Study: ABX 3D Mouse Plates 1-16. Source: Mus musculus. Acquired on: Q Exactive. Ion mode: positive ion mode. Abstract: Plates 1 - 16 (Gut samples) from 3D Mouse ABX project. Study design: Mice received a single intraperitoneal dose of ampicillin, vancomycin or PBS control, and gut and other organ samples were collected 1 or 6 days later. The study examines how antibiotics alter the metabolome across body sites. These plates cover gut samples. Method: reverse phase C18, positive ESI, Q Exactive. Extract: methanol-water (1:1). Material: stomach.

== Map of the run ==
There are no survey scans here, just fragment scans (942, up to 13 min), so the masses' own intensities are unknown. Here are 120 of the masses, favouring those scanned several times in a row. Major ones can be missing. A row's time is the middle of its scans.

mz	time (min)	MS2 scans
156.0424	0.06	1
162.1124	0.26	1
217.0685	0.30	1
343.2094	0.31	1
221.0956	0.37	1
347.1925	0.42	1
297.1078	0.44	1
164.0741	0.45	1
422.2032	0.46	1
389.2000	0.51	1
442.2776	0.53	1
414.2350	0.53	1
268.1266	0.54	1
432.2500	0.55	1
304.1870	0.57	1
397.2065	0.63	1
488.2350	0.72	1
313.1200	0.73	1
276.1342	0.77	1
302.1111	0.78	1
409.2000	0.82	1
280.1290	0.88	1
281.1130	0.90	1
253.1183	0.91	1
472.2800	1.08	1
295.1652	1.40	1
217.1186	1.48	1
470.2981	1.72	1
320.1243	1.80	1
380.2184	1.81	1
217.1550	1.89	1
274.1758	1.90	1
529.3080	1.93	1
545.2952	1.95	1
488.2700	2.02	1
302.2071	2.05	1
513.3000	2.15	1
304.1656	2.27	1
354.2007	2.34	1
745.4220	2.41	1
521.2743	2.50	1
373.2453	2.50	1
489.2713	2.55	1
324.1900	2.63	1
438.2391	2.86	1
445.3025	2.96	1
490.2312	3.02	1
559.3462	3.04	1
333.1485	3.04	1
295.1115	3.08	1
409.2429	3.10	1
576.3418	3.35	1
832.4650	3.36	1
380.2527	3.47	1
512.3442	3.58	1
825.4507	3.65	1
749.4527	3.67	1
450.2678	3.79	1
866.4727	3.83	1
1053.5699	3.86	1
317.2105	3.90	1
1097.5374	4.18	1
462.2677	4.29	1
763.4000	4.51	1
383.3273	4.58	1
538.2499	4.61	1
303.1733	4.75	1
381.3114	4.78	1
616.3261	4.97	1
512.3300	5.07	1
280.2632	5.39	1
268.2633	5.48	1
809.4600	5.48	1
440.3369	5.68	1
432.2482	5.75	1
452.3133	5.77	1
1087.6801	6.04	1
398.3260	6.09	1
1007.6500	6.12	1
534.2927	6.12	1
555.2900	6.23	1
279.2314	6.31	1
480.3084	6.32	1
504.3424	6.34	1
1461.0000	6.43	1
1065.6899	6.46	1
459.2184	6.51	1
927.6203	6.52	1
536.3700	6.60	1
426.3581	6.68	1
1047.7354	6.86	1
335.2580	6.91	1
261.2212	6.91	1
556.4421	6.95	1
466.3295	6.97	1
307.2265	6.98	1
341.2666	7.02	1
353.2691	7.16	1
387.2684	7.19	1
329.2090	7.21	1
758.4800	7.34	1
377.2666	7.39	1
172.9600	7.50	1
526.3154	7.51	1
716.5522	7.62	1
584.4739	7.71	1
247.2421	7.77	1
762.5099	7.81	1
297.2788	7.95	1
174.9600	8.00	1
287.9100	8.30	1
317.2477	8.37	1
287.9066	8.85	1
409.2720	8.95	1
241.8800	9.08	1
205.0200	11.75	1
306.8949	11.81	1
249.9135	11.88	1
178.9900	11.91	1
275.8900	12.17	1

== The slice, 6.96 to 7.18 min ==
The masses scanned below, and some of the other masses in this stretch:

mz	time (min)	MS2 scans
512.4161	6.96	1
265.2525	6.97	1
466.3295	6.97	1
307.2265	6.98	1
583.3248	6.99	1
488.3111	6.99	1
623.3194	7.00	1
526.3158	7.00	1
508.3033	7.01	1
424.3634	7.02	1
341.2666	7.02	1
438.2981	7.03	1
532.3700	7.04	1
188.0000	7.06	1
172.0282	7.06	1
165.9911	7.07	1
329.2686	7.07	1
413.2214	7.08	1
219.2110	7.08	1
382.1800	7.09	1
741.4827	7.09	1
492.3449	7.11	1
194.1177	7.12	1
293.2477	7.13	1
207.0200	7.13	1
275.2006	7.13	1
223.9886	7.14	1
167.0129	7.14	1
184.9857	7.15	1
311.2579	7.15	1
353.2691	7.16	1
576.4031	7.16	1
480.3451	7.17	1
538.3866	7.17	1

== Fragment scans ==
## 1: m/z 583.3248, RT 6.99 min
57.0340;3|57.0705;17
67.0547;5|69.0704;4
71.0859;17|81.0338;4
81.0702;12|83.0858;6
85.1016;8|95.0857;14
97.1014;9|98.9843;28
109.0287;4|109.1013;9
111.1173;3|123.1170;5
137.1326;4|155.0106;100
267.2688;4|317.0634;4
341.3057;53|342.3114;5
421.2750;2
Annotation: Probably LPI 18:0, C27H53O12P, as [M+H-H2O]+. (p = 0.85)

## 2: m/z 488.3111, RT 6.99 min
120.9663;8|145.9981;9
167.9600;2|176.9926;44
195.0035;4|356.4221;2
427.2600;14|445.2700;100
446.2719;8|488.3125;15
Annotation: Probably LPE O-18:1, C23H48NO6P, as [M+Na]+. (p = 0.72)

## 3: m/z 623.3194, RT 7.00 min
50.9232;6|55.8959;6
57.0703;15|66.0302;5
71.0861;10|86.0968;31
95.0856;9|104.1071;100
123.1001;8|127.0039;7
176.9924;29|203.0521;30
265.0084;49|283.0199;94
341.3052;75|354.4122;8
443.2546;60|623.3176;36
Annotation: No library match. Formula: undetermined. Fragments with one fitting formula: 104.1071 C5H14NO+, 95.0856 C7H11+, 86.0968 C5H12N+, 71.0861 C5H11+, 57.0703 C4H9+.

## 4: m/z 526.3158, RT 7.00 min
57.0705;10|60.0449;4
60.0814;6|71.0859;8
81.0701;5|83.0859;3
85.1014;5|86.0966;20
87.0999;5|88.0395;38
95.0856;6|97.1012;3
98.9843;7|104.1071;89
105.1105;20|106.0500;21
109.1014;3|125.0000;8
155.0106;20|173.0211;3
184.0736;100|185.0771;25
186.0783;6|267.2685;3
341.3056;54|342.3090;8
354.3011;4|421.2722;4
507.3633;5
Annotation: A weak lead: LPS 18:0, C24H48NO9P, [M+H]+. (p = 0.67)

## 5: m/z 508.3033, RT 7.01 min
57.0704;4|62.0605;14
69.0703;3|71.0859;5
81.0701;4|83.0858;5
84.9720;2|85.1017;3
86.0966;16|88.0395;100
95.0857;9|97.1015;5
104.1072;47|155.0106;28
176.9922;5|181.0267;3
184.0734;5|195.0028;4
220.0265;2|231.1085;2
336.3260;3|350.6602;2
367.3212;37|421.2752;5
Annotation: Comes out with scan 4, and together they fit one molecule, C24H48NO9P, as [M+H]+ there and [M+H-H2O]+ here. The ion is then C24H47NO8P+.

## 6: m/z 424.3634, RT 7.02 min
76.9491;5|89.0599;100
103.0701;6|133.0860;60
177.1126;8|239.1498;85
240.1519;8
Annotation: Likely Laureth-5, CCCCCCCCCCCCOCCOCCOCCOCCOCCO or a close isomer (C22H46O6, [M+NH4]+). (p = 0.77). Class: Organooxygen compounds.
Ranked candidates for C22H46O6 [M+NH4]+: Laureth-5, CCCCCCCCCCCCOCCOCCOCCOCCOCCO: 0.49; CCCCCCCCCCC(C)OCCOCCOCCOCCOCCO: 0.17; CCCCCCCCCC(CC)OCCOCCOCCOCCOCCO: 0.09; CCCCCCCC(CCCC)OCCOCCOCCOCCOCCO: 0.04; other: 0.21

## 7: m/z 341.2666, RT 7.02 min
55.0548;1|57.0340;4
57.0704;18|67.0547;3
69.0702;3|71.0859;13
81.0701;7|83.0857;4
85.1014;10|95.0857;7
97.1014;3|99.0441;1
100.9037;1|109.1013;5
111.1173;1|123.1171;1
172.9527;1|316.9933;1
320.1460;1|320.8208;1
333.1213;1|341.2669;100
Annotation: Tentative composition C18H38NaO4+. Another ion of the same compound would help confirm this. (p = 0.58)

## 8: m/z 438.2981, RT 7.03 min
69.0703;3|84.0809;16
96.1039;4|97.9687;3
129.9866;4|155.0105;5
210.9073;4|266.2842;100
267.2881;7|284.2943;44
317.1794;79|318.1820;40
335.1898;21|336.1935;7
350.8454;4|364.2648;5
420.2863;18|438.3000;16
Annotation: Probably LPE O-16:1, C21H44NO6P, as [M+H]+. A better scan would help confirm this. (p = 0.87)

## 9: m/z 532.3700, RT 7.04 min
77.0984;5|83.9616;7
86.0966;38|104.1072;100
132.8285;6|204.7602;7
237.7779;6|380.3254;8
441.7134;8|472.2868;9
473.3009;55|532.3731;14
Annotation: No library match. Formula: undetermined. Fragments with one fitting formula: 104.1072 C5H14NO+, 86.0966 C5H12N+.

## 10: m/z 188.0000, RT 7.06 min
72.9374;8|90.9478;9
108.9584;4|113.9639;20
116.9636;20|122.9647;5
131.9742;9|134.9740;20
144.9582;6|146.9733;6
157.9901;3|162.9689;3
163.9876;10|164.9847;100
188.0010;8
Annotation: Likely inorganic or metal-containing ion. (p = 0.80)

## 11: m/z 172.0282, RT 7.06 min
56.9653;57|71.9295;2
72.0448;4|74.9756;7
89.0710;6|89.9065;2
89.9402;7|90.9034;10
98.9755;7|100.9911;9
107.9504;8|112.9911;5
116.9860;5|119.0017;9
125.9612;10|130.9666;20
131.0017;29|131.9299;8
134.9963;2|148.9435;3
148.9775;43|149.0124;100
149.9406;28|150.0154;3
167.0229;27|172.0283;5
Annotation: Probably not a sample metabolite as such: calcium adduct ion, CaC6H9N2Na+. (p = 0.75)

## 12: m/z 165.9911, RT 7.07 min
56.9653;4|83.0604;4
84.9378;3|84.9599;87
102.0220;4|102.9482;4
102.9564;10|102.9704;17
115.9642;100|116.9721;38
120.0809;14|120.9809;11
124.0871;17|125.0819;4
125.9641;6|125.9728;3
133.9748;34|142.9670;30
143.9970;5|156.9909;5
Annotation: Likely inorganic or metal-containing ion. (p = 0.80)

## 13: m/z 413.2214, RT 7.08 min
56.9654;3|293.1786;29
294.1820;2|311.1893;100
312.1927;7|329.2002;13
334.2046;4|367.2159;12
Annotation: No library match. Formula candidates: C19H33N4O4S+ 0.47. Mass differences fit CH2O2 to 367.2159.

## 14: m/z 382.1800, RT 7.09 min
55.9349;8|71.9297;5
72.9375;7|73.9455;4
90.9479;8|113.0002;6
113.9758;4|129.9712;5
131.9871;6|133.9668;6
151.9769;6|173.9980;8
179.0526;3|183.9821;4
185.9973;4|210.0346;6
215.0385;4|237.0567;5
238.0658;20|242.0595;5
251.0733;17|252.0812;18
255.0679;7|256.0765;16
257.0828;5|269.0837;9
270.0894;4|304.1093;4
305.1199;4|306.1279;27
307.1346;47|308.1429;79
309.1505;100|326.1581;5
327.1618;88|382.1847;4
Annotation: Probably not a sample metabolite as such: iron adduct ion, FeC16H37NO3Cl+. (p = 0.69)

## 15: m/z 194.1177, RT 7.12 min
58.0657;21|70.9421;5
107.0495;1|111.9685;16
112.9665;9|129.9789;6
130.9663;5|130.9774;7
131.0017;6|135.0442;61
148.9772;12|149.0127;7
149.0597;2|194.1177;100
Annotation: Ion C11H16NO2+, likely [M]+ of C11H16NO2; structure open. (p = 0.73).
Ranked candidates for C11H16NO2 [M]+: (4-carboxyphenyl)methyl-trimethylazanium, C[N+](C)(C)Cc1ccc(C(=O)O)cc1: 0.51; other: 0.49

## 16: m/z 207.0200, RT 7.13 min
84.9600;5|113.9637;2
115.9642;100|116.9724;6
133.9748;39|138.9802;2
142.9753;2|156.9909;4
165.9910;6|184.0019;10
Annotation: Likely inorganic or metal-containing ion. A better scan would help confirm this. (p = 0.78)

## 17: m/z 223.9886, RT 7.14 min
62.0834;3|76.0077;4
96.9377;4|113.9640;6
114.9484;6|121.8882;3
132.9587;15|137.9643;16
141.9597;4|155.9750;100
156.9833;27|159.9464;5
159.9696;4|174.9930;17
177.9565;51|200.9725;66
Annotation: Likely inorganic or metal-containing ion. (p = 0.80)

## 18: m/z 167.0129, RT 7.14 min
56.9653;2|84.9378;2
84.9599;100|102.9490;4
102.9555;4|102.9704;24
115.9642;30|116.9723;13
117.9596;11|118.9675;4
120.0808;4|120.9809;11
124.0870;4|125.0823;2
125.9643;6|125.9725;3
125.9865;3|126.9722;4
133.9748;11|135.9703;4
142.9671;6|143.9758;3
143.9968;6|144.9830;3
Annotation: Likely inorganic or metal-containing ion. (p = 0.80)

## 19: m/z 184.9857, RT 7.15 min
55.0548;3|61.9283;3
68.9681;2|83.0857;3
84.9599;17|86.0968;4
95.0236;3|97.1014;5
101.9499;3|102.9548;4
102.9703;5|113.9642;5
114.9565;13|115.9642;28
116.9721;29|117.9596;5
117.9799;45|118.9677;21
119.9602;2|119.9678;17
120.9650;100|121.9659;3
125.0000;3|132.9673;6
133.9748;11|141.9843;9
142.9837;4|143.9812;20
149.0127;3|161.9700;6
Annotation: Likely inorganic or metal-containing ion. (p = 0.80)

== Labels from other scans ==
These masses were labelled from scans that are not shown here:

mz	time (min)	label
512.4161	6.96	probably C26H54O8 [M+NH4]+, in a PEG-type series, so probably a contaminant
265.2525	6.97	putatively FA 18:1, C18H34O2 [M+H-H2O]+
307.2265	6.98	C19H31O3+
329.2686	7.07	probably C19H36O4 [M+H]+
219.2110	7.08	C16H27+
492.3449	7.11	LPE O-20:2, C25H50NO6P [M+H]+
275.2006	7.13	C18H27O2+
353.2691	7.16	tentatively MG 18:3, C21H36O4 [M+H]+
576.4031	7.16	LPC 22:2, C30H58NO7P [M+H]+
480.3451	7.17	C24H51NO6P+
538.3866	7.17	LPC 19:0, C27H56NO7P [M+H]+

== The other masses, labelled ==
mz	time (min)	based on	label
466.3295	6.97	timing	probably [M+H]+ of the molecule that gives 488.3111 (likely LPE O-18:1)
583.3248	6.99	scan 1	likely LPI 18:0, C27H53O12P [M+H-H2O]+
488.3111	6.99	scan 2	likely LPE O-18:1, C23H48NO6P [M+Na]+
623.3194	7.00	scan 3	no label
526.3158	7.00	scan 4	tentatively LPS 18:0, C24H48NO9P [M+H]+
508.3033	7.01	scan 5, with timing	probably [M+H-H2O]+ of the molecule that gives 526.3158 (tentatively LPS 18:0)
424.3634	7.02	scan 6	likely Laureth-5 or an isomer, C22H46O6 [M+NH4]+, usually a lab contaminant
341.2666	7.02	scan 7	tentatively C18H38NaO4+
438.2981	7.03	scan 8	likely LPE O-16:1, C21H44NO6P [M+H]+
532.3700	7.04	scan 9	no label
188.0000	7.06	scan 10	probably an inorganic or metal-containing ion
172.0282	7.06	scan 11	probably a calcium adduct ion
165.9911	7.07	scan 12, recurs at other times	probably an inorganic or metal-containing ion (perhaps background, or a peak's tail)
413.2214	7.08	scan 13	no label
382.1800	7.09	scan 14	probably an iron adduct ion
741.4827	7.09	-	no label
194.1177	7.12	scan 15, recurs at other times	probably C11H16NO2 [M]+ (perhaps background, or a peak's tail)
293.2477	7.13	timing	probably [M+H-2H2O]+ of the molecule that gives 329.2686 (C19H36O4)
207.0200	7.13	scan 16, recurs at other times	probably an inorganic or metal-containing ion (perhaps background, or a peak's tail)
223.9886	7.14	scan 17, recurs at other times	probably an inorganic or metal-containing ion (perhaps background, or a peak's tail)
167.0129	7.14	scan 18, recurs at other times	probably an inorganic or metal-containing ion (perhaps background, or a peak's tail)
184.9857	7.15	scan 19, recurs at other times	probably an inorganic or metal-containing ion (perhaps background, or a peak's tail)
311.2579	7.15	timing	probably [M+H-H2O]+ of the molecule that gives 329.2686 (C19H36O4)

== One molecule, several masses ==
- At 6.99 min, 2 masses probably come from one molecule, likely LPE O-18:1 (C23H48NO6P): 488.3111 [M+Na]+ and 466.3295 [M+H]+.
- At 7.00 min, 2 masses probably come from one molecule, tentatively LPS 18:0 (C24H48NO9P): 526.3158 [M+H]+ and 508.3033 [M+H-H2O]+.
- At 7.07 min, 3 masses probably come from one molecule, C19H36O4: 329.2686 [M+H]+, 311.2579 [M+H-H2O]+ and 293.2477 [M+H-2H2O]+.